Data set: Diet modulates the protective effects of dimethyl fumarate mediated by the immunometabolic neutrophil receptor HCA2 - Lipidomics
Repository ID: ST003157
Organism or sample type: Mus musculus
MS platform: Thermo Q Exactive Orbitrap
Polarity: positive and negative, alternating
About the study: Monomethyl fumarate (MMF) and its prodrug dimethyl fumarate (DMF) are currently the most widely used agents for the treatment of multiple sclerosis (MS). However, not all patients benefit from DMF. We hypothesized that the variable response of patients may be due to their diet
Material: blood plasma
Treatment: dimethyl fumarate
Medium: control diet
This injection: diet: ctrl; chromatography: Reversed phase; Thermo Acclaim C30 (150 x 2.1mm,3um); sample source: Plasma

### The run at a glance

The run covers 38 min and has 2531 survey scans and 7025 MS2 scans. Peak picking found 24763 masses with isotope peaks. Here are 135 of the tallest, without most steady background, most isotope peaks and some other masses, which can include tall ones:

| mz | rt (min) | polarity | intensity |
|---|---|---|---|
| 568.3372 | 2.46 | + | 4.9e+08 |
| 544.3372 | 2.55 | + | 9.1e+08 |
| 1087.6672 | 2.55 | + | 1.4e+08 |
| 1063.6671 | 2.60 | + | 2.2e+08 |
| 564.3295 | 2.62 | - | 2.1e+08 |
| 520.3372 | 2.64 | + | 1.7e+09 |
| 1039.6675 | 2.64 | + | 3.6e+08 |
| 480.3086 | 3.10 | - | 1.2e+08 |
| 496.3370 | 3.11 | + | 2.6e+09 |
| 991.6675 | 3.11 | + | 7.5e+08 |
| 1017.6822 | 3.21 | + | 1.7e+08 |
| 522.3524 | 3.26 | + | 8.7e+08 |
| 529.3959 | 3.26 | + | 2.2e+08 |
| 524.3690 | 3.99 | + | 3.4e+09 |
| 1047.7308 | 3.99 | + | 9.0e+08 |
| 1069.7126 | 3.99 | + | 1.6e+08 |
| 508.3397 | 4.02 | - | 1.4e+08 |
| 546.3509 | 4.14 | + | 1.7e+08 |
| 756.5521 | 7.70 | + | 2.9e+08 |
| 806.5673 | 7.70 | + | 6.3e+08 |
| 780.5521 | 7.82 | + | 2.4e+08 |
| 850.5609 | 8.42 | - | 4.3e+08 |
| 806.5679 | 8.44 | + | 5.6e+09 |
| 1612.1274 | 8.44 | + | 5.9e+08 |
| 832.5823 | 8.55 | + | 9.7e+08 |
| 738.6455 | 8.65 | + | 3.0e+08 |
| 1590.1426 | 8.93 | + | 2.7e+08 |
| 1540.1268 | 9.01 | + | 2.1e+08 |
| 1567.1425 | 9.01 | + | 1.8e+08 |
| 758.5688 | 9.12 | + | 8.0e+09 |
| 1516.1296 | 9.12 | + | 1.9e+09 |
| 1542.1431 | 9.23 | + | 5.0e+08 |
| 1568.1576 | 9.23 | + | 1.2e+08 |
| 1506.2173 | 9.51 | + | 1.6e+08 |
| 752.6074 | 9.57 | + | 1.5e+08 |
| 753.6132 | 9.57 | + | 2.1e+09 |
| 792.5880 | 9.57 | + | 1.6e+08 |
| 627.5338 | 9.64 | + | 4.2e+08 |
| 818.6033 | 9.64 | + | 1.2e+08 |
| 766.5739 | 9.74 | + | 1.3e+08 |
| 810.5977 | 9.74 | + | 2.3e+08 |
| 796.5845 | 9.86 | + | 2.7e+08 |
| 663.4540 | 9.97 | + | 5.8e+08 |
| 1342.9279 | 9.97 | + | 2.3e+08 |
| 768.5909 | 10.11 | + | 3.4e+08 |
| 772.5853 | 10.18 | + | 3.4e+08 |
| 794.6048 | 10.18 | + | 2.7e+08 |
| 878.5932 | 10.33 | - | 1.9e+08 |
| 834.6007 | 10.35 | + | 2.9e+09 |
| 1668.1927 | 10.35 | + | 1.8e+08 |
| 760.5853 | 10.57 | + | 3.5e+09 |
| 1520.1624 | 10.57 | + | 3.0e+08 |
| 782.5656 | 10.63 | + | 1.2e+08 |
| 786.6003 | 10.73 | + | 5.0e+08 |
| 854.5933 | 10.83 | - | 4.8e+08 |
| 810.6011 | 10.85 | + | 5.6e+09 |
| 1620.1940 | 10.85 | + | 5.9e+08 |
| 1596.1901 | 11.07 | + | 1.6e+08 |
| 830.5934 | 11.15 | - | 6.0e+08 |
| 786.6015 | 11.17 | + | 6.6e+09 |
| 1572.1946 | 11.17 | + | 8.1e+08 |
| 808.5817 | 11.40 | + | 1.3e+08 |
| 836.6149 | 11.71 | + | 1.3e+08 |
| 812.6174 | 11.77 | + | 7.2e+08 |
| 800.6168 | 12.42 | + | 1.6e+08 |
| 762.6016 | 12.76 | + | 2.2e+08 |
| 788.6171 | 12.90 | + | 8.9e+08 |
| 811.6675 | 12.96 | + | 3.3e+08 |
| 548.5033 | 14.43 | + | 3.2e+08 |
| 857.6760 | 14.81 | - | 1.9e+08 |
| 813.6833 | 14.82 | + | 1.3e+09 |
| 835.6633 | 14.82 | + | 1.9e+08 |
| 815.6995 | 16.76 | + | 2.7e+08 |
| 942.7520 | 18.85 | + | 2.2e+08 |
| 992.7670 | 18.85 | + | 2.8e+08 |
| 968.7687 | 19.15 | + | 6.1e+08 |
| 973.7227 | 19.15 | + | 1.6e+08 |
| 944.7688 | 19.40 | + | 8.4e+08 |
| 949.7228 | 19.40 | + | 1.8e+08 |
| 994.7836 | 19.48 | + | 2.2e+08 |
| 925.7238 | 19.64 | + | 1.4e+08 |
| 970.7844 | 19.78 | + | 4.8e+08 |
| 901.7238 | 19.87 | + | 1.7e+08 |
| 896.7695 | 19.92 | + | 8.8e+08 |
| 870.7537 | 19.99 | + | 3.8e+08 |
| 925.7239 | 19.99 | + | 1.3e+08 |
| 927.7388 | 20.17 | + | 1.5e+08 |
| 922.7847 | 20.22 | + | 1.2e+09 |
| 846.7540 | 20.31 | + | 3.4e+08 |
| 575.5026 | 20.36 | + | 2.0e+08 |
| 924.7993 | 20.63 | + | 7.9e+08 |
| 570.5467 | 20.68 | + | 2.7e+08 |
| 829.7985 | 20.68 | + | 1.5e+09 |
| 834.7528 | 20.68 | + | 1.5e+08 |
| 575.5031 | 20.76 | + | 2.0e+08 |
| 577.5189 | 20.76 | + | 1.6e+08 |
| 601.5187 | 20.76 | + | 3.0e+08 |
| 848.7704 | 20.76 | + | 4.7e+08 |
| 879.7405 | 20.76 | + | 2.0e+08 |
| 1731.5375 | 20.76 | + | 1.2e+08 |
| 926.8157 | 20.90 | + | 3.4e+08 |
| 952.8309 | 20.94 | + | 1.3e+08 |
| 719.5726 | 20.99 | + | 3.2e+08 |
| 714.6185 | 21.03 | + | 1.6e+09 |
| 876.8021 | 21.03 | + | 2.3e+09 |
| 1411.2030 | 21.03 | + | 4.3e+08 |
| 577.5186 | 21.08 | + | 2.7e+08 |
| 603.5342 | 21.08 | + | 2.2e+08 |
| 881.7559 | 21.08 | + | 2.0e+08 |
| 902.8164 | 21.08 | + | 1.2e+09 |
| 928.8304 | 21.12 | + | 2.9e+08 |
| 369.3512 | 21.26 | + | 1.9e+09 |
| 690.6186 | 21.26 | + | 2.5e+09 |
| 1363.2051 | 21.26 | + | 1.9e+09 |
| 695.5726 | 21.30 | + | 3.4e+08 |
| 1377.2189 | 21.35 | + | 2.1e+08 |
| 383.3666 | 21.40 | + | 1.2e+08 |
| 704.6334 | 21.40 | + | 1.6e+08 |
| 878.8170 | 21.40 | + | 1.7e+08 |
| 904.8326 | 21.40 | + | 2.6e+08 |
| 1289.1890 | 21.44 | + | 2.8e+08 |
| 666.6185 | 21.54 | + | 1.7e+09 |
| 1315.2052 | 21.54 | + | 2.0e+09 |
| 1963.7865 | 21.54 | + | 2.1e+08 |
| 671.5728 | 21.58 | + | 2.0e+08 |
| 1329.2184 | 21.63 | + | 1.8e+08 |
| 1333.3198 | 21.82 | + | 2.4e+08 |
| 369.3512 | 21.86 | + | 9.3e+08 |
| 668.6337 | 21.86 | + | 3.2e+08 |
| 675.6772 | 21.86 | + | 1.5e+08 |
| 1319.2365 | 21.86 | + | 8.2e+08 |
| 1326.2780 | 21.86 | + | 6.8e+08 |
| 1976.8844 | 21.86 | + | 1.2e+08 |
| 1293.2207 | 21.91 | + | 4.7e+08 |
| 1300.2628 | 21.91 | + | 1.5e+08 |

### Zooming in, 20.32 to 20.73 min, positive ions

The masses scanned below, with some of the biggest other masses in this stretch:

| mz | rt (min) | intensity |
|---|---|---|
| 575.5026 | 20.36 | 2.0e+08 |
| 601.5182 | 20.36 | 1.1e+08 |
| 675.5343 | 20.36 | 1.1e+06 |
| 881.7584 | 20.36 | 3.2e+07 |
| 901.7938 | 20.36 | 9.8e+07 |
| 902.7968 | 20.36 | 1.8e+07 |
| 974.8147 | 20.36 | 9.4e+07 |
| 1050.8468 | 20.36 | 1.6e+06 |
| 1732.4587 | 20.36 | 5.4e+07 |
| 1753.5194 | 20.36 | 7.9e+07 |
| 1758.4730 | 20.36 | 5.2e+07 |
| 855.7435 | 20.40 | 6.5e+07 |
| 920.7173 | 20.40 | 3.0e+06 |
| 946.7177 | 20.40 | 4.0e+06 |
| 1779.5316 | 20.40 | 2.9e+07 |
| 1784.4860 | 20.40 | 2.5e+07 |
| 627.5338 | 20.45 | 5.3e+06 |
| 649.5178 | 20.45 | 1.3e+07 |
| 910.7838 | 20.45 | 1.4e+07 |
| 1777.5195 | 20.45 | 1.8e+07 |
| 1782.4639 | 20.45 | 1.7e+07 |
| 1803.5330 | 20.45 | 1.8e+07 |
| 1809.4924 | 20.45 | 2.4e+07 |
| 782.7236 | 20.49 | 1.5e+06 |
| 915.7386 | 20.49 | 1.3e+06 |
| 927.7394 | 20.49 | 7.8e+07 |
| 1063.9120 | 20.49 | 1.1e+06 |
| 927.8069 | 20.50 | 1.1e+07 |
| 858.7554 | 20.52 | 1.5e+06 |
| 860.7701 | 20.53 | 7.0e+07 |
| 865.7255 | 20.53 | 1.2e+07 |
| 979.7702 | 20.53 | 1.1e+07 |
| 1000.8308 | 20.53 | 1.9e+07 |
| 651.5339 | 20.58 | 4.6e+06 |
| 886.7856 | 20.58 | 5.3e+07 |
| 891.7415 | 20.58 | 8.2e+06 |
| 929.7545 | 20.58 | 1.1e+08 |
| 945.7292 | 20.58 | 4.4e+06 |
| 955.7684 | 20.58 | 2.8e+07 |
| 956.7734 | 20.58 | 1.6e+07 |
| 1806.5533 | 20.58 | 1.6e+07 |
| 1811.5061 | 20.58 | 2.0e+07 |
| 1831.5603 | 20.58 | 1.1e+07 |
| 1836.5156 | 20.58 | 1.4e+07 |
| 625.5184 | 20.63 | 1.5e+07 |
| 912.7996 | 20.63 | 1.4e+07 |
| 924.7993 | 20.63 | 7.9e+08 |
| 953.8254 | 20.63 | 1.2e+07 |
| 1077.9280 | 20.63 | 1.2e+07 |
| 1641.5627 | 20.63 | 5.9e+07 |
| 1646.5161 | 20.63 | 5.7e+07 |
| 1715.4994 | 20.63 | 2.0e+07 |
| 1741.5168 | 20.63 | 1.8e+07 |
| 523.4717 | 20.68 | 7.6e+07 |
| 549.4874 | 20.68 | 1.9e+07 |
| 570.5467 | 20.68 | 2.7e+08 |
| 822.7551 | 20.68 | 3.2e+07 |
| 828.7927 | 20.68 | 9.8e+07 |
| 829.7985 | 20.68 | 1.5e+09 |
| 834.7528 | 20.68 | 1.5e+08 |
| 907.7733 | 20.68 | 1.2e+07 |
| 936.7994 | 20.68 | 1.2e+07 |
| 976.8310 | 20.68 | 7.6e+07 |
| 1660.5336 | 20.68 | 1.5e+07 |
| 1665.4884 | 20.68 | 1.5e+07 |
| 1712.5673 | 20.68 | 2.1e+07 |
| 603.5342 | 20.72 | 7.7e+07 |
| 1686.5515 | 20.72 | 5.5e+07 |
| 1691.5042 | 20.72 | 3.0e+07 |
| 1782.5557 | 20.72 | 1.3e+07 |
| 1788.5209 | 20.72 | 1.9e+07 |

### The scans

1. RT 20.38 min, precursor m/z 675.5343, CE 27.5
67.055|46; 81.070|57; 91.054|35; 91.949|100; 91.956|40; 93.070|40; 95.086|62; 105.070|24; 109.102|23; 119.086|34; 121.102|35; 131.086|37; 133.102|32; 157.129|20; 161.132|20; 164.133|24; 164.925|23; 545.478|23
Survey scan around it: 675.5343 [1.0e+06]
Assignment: Low-mass fragments fit 133.102 C10H13+, 131.086 C10H11+, 121.102 C9H13+, 119.086 C9H11+, 109.102 C8H13+, 105.070 C8H9+, 95.086 C7H11+, 93.070 C7H9+, 91.054 C7H7+, 81.070 C6H9+, 67.055 C5H7+. Commonly read as 91.054 (benzyl or tropylium), though other structures fit.

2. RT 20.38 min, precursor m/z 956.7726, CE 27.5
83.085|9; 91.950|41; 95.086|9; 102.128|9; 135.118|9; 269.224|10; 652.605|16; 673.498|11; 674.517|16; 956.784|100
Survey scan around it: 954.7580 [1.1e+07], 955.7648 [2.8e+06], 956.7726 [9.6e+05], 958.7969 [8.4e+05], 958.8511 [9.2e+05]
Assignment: Tentative composition C62H102NO6+. This scan alone may not settle the call.

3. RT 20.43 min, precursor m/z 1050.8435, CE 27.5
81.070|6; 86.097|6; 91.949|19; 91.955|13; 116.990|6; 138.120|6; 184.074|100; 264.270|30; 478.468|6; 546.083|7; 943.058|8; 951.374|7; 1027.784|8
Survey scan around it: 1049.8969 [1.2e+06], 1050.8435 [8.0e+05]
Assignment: Low-mass fragments fit 86.097 C5H12N+, 81.070 C6H9+.

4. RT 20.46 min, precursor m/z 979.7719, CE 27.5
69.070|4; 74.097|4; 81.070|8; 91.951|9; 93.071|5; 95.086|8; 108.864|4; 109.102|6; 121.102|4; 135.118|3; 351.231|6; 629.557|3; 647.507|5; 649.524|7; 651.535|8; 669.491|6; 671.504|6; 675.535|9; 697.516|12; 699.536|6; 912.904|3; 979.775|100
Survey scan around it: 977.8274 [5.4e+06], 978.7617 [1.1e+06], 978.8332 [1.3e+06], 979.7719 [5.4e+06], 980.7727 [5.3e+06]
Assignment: Tentative composition C63H104NaO6+. Class: Glycerolipids.
Peaks:
m/z 979.775 precursor
m/z 697.516 C45H70NaO4+
m/z 649.524 C43H69O4+
m/z 629.557 C41H73O4+
m/z 135.118 C10H15+
m/z 121.102 C9H13+
m/z 109.102 C8H13+
m/z 95.086 C7H11+
m/z 93.071 C7H9+
m/z 81.070 C6H9+
m/z 69.070 C5H9+

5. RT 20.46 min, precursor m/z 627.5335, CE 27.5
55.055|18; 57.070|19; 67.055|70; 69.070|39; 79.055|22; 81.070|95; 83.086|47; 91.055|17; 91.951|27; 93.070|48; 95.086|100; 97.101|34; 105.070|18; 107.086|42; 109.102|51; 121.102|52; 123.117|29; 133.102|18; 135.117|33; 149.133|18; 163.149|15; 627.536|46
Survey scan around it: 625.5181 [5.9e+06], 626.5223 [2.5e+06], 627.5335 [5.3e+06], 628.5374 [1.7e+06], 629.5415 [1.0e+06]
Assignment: Ion C41H71O4+, likely [M+H-H2O]+ of C41H72O5; structure open. Class: Glycerolipids.
Peaks:
m/z 627.536 precursor
m/z 163.149 C12H19+
m/z 149.133 C11H17+
m/z 135.117 C10H15+
m/z 133.102 C10H13+
m/z 123.117 C9H15+
m/z 121.102 C9H13+
m/z 109.102 C8H13+
m/z 107.086 C8H11+
m/z 105.070 C8H9+
m/z 97.101 C7H13+
m/z 95.086 C7H11+
m/z 93.070 C7H9+
m/z 91.055 C7H7+
m/z 83.086 C6H11+
m/z 81.070 C6H9+
m/z 79.055 C6H7+
m/z 69.070 C5H9+
m/z 67.055 C5H7+
m/z 57.070 C4H9+
m/z 55.055 C4H7+

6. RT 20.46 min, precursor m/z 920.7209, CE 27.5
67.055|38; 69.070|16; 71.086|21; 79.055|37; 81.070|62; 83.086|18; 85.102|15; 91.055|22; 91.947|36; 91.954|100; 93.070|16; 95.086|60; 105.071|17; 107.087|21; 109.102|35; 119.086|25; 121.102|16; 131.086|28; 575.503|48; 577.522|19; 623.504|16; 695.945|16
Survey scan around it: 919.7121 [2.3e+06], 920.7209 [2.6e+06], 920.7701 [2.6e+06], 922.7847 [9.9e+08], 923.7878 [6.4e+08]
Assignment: Low-mass fragments fit 131.086 C10H11+, 121.102 C9H13+, 119.086 C9H11+, 109.102 C8H13+, 107.087 C8H11+, 105.071 C8H9+, 95.086 C7H11+, 93.070 C7H9+, 91.055 C7H7+, 85.102 C6H13+, 83.086 C6H11+, 81.070 C6H9+, 79.055 C6H7+, 71.086 C5H11+, 69.070 C5H9+, 67.055 C5H7+. Commonly read as 91.055 (benzyl or tropylium), though other structures fit.

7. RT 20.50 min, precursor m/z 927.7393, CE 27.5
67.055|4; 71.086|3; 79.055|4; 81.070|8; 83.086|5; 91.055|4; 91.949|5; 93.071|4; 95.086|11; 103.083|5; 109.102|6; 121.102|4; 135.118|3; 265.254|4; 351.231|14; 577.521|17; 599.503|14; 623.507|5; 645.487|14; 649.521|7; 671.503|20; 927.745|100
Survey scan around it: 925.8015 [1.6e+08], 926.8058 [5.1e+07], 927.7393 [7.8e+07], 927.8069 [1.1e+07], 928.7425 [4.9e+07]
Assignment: Tentative composition C59H100NaO6+.
Peaks:
m/z 927.745 precursor
m/z 671.503 C43H68NaO4+
m/z 265.254 C18H33O+
m/z 135.118 C10H15+
m/z 121.102 C9H13+
m/z 109.102 C8H13+
m/z 95.086 C7H11+
m/z 93.071 C7H9+
m/z 91.055 C7H7+
m/z 83.086 C6H11+
m/z 81.070 C6H9+
m/z 79.055 C6H7+
m/z 71.086 C5H11+
m/z 67.055 C5H7+

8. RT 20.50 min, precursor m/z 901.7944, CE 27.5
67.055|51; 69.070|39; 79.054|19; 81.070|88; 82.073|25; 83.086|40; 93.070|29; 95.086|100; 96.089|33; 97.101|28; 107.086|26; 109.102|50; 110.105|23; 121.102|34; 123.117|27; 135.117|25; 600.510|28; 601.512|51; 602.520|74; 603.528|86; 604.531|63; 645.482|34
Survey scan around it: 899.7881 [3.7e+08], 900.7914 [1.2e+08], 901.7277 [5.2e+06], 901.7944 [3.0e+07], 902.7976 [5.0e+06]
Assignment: Composition C56H105N2O6+; not identified further. Another ion of the same compound would help confirm this.
Peaks:
m/z 604.531 C38H70NO4+
m/z 603.528 C38H69NO4+•
m/z 602.520 C38H68NO4+
m/z 601.512 C38H67NO4+•
m/z 135.117 C10H15+
m/z 123.117 C9H15+
m/z 121.102 C9H13+
m/z 109.102 C8H13+
m/z 107.086 C8H11+
m/z 97.101 C7H13+
m/z 95.086 C7H11+
m/z 93.070 C7H9+
m/z 83.086 C6H11+
m/z 81.070 C6H9+
m/z 79.054 C6H7+
m/z 69.070 C5H9+
m/z 67.055 C5H7+

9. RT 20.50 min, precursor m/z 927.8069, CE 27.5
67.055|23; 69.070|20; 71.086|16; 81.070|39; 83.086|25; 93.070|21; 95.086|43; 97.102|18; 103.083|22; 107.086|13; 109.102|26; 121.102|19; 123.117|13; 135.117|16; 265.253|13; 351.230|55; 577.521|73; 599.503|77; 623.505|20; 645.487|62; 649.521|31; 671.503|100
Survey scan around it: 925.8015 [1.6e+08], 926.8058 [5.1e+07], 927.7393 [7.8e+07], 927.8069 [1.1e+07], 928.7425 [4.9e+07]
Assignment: Composition C58H107N2O6+; not identified further. Another ion of the same compound would help confirm this. The spectrum may be mixed.
Peaks:
m/z 649.521 C38H69N2O6+
m/z 645.487 C38H65N2O6+
m/z 623.505 C36H67N2O6+
m/z 351.230 C19H31N2O4+
m/z 265.253 C18H33O+
m/z 135.117 C10H15+
m/z 123.117 C9H15+
m/z 121.102 C9H13+
m/z 109.102 C8H13+
m/z 107.086 C8H11+
m/z 97.102 C7H13+
m/z 95.086 C7H11+
m/z 93.070 C7H9+
m/z 83.086 C6H11+
m/z 81.070 C6H9+
m/z 71.086 C5H11+
m/z 69.070 C5H9+
m/z 67.055 C5H7+

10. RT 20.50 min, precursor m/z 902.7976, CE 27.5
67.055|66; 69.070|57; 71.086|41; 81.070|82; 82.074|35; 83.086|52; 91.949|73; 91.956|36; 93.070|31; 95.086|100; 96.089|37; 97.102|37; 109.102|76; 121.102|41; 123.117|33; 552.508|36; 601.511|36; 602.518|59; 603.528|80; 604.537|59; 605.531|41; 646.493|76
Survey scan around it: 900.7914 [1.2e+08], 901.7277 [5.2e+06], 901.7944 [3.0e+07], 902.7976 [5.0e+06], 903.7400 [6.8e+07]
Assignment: Low-mass fragments fit 123.117 C9H15+, 121.102 C9H13+, 109.102 C8H13+, 97.102 C7H13+, 95.086 C7H11+, 93.070 C7H9+, 83.086 C6H11+, 81.070 C6H9+, 71.086 C5H11+, 69.070 C5H9+, 67.055 C5H7+.

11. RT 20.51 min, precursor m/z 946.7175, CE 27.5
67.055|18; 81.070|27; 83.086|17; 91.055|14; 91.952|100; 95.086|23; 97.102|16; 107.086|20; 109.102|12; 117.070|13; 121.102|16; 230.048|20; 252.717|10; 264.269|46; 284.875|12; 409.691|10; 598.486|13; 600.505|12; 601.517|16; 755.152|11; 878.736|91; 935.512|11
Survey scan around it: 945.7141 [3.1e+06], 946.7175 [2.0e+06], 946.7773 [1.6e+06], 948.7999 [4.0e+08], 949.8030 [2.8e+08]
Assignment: Tentative composition C52H100NO13+. This scan alone may not settle the call.
Peaks:
m/z 264.269 C18H34N+
m/z 121.102 C9H13+
m/z 117.070 C9H9+
m/z 109.102 C8H13+
m/z 107.086 C8H11+
m/z 97.102 C7H13+
m/z 95.086 C7H11+
m/z 91.055 C7H7+
m/z 83.086 C6H11+
m/z 81.070 C6H9+
m/z 67.055 C5H7+

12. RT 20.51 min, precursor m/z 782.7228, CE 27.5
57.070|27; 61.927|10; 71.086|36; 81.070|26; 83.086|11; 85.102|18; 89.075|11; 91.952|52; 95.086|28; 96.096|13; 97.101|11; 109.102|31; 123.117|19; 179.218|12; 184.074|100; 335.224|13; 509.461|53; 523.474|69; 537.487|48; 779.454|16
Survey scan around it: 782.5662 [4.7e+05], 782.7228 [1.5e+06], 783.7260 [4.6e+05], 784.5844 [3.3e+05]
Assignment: [M+NH4]+ of TG 45:0, C48H92O6 (rule-based lipid annotation).
Peaks:
m/z 537.487 C34H65O4+
m/z 523.474 C33H63O4+
m/z 509.461 C32H61O4+
m/z 335.224 C20H31O4+
m/z 123.117 C9H15+
m/z 109.102 C8H13+
m/z 97.101 C7H13+
m/z 95.086 C7H11+
m/z 85.102 C6H13+
m/z 83.086 C6H11+
m/z 81.070 C6H9+
m/z 71.086 C5H11+
m/z 57.070 C4H9+

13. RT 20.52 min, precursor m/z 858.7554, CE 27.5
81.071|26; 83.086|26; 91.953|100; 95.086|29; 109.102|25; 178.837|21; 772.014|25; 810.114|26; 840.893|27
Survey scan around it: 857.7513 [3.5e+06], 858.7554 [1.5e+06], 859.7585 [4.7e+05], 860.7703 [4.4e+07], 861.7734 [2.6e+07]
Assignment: Tentative composition C54H100NO6+. This scan alone may not settle the call. Much of the strong signal is not assigned to this ion.

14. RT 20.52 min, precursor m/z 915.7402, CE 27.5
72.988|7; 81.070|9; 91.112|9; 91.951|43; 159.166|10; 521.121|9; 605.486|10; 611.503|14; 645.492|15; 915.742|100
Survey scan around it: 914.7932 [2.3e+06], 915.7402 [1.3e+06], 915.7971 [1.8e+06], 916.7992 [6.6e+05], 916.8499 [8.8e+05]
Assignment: Composition C58H100NaO6+; not identified further. Another ion of the same compound would help confirm this. The spectrum may be mixed.

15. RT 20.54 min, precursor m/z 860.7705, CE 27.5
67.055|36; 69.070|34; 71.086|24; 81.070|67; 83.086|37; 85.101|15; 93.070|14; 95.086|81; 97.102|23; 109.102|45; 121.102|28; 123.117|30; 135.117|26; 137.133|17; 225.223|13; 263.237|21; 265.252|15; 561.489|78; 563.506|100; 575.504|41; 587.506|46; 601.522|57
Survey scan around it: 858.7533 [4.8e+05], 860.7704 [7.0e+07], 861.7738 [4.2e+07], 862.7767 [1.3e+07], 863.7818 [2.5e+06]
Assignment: [M+NH4]+ of TG 51:3, C54H98O6 (rule-based lipid annotation).
Peaks:
m/z 601.522 C39H69O4+
m/z 587.506 C38H67O4+
m/z 575.504 C37H67O4+
m/z 563.506 C36H67O4+
m/z 561.489 C36H65O4+
m/z 265.252 C18H33O+
m/z 263.237 C18H31O+
m/z 225.223 C15H29O+
m/z 137.133 C10H17+
m/z 135.117 C10H15+
m/z 123.117 C9H15+
m/z 121.102 C9H13+
m/z 109.102 C8H13+
m/z 97.102 C7H13+
m/z 95.086 C7H11+
m/z 93.070 C7H9+
m/z 85.101 C6H13+
m/z 83.086 C6H11+
m/z 81.070 C6H9+
m/z 71.086 C5H11+
m/z 69.070 C5H9+
m/z 67.055 C5H7+

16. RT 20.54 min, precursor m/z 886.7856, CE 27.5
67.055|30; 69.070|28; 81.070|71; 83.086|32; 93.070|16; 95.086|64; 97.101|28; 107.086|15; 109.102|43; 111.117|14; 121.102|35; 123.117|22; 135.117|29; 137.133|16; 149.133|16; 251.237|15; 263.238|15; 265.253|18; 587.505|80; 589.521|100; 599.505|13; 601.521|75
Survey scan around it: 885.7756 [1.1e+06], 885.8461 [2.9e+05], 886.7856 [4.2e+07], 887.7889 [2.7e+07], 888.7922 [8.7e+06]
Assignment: Level 3: TG 53:4 | C56H100O6 | [M+NH4]+.
Peaks:
m/z 601.521 C39H69O4+
m/z 599.505 C39H67O4+
m/z 589.521 C38H69O4+
m/z 587.505 C38H67O4+
m/z 265.253 C18H33O+
m/z 263.238 C18H31O+
m/z 251.237 C17H31O+
m/z 149.133 C11H17+
m/z 137.133 C10H17+
m/z 135.117 C10H15+
m/z 123.117 C9H15+
m/z 121.102 C9H13+
m/z 111.117 C8H15+
m/z 109.102 C8H13+
m/z 107.086 C8H11+
m/z 97.101 C7H13+
m/z 95.086 C7H11+
m/z 93.070 C7H9+
m/z 83.086 C6H11+
m/z 81.070 C6H9+
m/z 69.070 C5H9+
m/z 67.055 C5H7+

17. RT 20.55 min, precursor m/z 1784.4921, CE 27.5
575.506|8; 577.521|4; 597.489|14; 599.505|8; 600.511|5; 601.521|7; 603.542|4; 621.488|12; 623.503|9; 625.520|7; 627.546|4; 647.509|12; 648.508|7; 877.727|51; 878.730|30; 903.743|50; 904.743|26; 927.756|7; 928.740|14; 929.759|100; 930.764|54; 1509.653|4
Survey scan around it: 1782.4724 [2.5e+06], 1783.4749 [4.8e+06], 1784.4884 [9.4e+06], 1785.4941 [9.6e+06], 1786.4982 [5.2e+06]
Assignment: Composition C114H200NaO12+; not identified further. Another ion of the same compound would help confirm this. Much of the strong signal is not assigned to this ion.

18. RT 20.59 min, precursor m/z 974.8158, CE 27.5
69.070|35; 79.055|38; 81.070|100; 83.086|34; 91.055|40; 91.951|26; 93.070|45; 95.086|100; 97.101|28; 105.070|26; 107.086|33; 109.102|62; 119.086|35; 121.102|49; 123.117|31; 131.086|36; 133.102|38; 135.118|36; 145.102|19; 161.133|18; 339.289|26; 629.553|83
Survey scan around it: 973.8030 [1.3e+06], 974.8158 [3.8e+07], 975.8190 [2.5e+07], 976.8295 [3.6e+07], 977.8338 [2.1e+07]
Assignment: Tentative composition C63H108NO6+.
Peaks:
m/z 629.553 C41H73O4+
m/z 339.289 C21H39O3+
m/z 161.133 C12H17+
m/z 145.102 C11H13+
m/z 135.118 C10H15+
m/z 133.102 C10H13+
m/z 131.086 C10H11+
m/z 123.117 C9H15+
m/z 121.102 C9H13+
m/z 119.086 C9H11+
m/z 109.102 C8H13+
m/z 107.086 C8H11+
m/z 105.070 C8H9+
m/z 97.101 C7H13+
m/z 95.086 C7H11+
m/z 93.070 C7H9+
m/z 91.055 C7H7+
m/z 83.086 C6H11+
m/z 81.070 C6H9+
m/z 79.055 C6H7+
m/z 69.070 C5H9+

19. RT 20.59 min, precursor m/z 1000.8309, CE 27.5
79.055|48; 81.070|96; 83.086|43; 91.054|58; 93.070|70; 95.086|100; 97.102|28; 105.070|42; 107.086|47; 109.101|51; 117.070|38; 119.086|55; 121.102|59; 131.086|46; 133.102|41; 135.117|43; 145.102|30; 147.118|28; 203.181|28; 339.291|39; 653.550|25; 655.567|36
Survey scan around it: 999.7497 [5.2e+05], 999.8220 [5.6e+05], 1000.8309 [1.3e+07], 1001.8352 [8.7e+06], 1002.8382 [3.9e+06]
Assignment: Tentative composition C65H110NO6+.
Peaks:
m/z 655.567 C43H75O4+
m/z 653.550 C43H73O4+
m/z 339.291 C21H39O3+
m/z 203.181 C15H23+
m/z 147.118 C11H15+
m/z 145.102 C11H13+
m/z 135.117 C10H15+
m/z 133.102 C10H13+
m/z 131.086 C10H11+
m/z 121.102 C9H13+
m/z 119.086 C9H11+
m/z 117.070 C9H9+
m/z 109.101 C8H13+
m/z 107.086 C8H11+
m/z 105.070 C8H9+
m/z 97.102 C7H13+
m/z 95.086 C7H11+
m/z 93.070 C7H9+
m/z 91.054 C7H7+
m/z 83.086 C6H11+
m/z 81.070 C6H9+
m/z 79.055 C6H7+

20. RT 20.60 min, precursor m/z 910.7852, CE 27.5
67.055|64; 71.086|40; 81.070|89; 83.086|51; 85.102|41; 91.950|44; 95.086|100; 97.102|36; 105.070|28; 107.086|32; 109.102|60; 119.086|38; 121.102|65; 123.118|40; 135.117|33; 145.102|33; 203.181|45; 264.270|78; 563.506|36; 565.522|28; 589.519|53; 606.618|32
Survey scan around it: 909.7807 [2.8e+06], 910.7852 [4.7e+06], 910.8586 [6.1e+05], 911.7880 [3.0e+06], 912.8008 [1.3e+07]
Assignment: Composition C58H104NO6+; not identified further. Class: Glycerolipids.
Peaks:
m/z 606.618 C40H80NO2+
m/z 589.519 C38H69O4+
m/z 565.522 C36H69O4+
m/z 563.506 C36H67O4+
m/z 264.270 C18H34N+
m/z 203.181 C15H23+
m/z 145.102 C11H13+
m/z 135.117 C10H15+
m/z 123.118 C9H15+
m/z 121.102 C9H13+
m/z 119.086 C9H11+
m/z 109.102 C8H13+
m/z 107.086 C8H11+
m/z 105.070 C8H9+
m/z 97.102 C7H13+
m/z 95.086 C7H11+
m/z 85.102 C6H13+
m/z 83.086 C6H11+
m/z 81.070 C6H9+
m/z 71.086 C5H11+
m/z 67.055 C5H7+

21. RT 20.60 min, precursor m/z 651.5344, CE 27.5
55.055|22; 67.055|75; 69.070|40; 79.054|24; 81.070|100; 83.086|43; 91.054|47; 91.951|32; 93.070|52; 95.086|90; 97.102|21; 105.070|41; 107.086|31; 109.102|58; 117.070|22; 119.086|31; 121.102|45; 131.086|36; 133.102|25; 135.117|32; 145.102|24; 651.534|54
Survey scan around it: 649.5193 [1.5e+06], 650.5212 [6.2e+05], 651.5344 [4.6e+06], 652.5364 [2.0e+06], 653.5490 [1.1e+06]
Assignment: Elutes with scan 4, whose fragments include this mass, so it may be a piece broken off in the ion source. From this scan alone: Precursor ion composition C43H71O4+; no structure assigned.
Peaks:
m/z 651.534 precursor
m/z 145.102 C11H13+
m/z 135.117 C10H15+
m/z 133.102 C10H13+
m/z 131.086 C10H11+
m/z 121.102 C9H13+
m/z 119.086 C9H11+
m/z 117.070 C9H9+
m/z 109.102 C8H13+
m/z 107.086 C8H11+
m/z 105.070 C8H9+
m/z 97.102 C7H13+
m/z 95.086 C7H11+
m/z 93.070 C7H9+
m/z 91.054 C7H7+
m/z 83.086 C6H11+
m/z 81.070 C6H9+
m/z 79.054 C6H7+
m/z 69.070 C5H9+
m/z 67.055 C5H7+
m/z 55.055 C4H7+

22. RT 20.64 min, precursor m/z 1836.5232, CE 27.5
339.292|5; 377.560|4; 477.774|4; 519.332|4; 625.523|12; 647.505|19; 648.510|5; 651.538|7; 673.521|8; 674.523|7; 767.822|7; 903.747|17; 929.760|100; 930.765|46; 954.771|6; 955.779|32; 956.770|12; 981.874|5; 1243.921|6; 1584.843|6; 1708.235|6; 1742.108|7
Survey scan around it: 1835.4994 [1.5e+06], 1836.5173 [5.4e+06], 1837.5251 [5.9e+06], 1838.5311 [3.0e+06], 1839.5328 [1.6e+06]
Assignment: Tentative composition C118H204NaO12+. Another ion of the same compound would help confirm this. Much of the strong signal is not assigned to this ion.

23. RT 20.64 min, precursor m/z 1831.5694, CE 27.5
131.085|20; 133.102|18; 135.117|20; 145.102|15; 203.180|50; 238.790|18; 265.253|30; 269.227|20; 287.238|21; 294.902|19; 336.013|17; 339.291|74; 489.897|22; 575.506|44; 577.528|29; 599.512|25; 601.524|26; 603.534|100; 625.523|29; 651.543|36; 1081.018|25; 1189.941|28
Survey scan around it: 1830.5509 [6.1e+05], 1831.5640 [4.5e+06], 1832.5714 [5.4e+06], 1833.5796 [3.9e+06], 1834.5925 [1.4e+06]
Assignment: Composition C118H208NO12+; not identified further. Another ion of the same compound would help confirm this. Much of the strong signal is not assigned to this ion.

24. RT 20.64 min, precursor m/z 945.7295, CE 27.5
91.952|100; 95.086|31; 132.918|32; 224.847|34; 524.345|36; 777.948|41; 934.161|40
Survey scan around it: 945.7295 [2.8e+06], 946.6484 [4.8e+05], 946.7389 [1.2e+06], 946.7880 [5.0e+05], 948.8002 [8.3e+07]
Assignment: Composition C59H102KO6+; not identified further. Another ion of the same compound would help confirm this. Much of the strong signal is not assigned to this ion.

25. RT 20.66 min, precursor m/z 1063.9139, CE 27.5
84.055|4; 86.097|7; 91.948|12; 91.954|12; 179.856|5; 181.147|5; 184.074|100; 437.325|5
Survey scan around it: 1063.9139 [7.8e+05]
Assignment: Probably PC O-56:5, C64H120NO7P, as [M+NH4]+.
Peaks:
m/z 184.074 C5H15NO4P+
m/z 86.097 C5H12N+

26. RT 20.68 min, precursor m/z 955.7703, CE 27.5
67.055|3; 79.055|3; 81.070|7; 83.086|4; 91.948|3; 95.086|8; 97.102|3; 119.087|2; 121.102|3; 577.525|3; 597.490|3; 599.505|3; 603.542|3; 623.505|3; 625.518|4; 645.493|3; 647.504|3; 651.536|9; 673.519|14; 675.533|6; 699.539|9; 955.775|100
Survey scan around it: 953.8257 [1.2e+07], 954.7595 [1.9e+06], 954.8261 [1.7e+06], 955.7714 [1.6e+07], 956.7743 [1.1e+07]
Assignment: Ion C61H104NaO6+, likely [M+Na]+ of C61H104O6; structure open. Class: Glycerolipids.
Peaks:
m/z 955.775 precursor
m/z 699.539 C45H72NaO4+
m/z 645.493 C43H65O4+
m/z 577.525 C37H69O4+
m/z 121.102 C9H13+
m/z 119.087 C9H11+
m/z 97.102 C7H13+
m/z 95.086 C7H11+
m/z 83.086 C6H11+
m/z 81.070 C6H9+
m/z 79.055 C6H7+
m/z 67.055 C5H7+

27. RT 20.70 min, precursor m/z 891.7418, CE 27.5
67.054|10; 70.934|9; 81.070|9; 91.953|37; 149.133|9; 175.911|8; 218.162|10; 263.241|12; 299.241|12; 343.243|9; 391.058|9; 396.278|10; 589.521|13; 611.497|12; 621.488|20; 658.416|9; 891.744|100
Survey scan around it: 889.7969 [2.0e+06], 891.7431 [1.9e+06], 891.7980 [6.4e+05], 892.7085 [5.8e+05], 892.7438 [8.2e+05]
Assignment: Elutes with scan 16, and the two masses fit one molecule, C56H100O6, as [M+NH4]+ there and [M+Na]+ here. That would make the ion C56H100NaO6+.

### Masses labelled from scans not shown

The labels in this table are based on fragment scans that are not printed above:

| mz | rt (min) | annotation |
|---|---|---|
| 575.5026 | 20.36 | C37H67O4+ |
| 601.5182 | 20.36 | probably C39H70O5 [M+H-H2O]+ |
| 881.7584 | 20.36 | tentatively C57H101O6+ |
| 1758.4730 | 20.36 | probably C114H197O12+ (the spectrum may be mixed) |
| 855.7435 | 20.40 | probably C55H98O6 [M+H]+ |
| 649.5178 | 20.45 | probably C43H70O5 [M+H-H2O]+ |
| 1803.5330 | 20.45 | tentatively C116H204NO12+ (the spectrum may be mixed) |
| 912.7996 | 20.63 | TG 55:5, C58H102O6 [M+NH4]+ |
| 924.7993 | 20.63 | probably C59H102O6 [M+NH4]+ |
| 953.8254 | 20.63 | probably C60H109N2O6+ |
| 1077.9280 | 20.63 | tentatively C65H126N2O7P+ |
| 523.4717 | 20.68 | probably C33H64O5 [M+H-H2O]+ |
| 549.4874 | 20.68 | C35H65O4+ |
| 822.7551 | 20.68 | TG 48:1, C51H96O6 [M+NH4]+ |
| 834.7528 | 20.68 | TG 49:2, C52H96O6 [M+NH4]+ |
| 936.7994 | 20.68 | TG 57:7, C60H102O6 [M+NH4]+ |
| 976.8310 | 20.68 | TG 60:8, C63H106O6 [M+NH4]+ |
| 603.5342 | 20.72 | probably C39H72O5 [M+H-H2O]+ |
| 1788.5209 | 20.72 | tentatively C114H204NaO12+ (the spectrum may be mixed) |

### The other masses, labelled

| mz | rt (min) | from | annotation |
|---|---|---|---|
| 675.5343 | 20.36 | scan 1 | unlabelled |
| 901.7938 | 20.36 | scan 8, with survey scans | probably an isotope peak of 898.7847, and not the ion that its scan alone suggests |
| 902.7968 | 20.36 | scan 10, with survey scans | probably an isotope peak of 898.7847 |
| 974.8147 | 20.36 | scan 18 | tentatively C63H108NO6+ |
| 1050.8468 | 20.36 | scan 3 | unlabelled |
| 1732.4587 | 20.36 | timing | probably [2M+Na]+ of the molecule that gives 855.7435 (C55H98O6) |
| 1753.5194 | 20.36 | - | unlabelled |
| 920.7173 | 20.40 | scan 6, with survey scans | probably an isotope peak of 919.7145 |
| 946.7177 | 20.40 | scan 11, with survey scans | probably an isotope peak of 945.7125, and not the ion that its scan alone suggests |
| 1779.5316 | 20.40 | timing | probably [2M+NH4]+ of the molecule that gives 881.7584 (tentatively C57H100O6) |
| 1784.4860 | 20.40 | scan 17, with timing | probably [2M+Na]+ of the molecule that gives 881.7584 (tentatively C57H100O6) |
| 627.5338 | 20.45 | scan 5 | probably C41H72O5 [M+H-H2O]+ |
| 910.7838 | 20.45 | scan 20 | C58H104NO6+ |
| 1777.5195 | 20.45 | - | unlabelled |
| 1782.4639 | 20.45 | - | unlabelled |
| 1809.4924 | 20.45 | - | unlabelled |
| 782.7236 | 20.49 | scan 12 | TG 45:0, C48H92O6 [M+NH4]+ |
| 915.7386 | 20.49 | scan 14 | probably C58H100NaO6+ (the spectrum may be mixed) |
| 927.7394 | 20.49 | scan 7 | tentatively C59H100NaO6+ |
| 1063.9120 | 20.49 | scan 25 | likely PC O-56:5, C64H120NO7P [M+NH4]+ |
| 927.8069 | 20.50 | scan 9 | probably C58H107N2O6+ (the spectrum may be mixed) |
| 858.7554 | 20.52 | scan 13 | tentatively C54H100NO6+ (the spectrum may be mixed) |
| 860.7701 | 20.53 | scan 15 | TG 51:3, C54H98O6 [M+NH4]+ |
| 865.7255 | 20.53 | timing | probably [M+Na]+ of the molecule that gives 860.7701 (TG 51:3) |
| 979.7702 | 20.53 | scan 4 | tentatively C63H104NaO6+ |
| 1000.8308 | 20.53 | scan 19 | tentatively C65H110NO6+ |
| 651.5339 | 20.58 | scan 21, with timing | C43H71O4+, probably an in-source fragment of the molecule that gives 955.7684 (C61H104O6) |
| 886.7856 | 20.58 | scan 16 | TG 53:4, C56H100O6 [M+NH4]+ |
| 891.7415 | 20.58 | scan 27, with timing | probably [M+Na]+ of the molecule that gives 886.7856 (TG 53:4) |
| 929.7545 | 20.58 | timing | probably [M+Na]+ of the molecule that gives 924.7993 (C59H102O6) |
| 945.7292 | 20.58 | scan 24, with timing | probably [M+K]+ of the molecule that gives 924.7993 (C59H102O6) |
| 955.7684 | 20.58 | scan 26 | probably C61H104O6 [M+Na]+ |
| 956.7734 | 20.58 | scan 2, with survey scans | probably an isotope peak of 955.7684, and not the ion that its scan alone suggests |
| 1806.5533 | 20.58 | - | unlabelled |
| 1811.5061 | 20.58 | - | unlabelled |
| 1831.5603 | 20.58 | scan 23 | probably C118H208NO12+ (the spectrum may be mixed) |
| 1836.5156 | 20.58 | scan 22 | tentatively C118H204NaO12+ (the spectrum may be mixed) |
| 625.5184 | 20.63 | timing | probably an in-source fragment of the molecule that gives 955.7684 (C61H104O6) |
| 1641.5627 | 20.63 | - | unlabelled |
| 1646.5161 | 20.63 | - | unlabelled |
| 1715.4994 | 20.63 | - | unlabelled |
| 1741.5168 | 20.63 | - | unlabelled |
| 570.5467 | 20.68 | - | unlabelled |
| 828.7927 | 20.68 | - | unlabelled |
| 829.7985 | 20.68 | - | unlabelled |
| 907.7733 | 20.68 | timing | probably [M+H]+ of the molecule that gives 924.7993 (C59H102O6) |
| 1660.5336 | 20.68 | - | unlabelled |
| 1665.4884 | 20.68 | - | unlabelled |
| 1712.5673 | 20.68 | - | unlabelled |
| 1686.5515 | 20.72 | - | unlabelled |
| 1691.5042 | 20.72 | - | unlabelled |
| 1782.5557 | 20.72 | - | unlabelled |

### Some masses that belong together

- At 20.36 min, 3 masses probably come from one molecule, C57H100O6: 881.7584 [M+H]+, 1784.4860 [2M+Na]+ and 1779.5316 [2M+NH4]+.
- At 20.40 min, 2 masses probably come from one molecule, C55H98O6: 855.7435 [M+H]+ and 1732.4587 [2M+Na]+.
- At 20.53 min, 2 masses probably come from one molecule, TG 51:3 (C54H98O6): 860.7701 [M+NH4]+ and 865.7255 [M+Na]+.
- At 20.58 min, 2 masses probably come from one molecule, TG 53:4 (C56H100O6): 886.7856 [M+NH4]+ and 891.7415 [M+Na]+.
- At 20.58 min, 3 masses probably come from one molecule, C61H104O6: 955.7684 [M+Na]+, 625.5184 fragment and 651.5339 fragment.
- At 20.63 min, 4 masses probably come from one molecule, C59H102O6: 924.7993 [M+NH4]+, 907.7733 [M+H]+, 929.7545 [M+Na]+ and 945.7292 [M+K]+.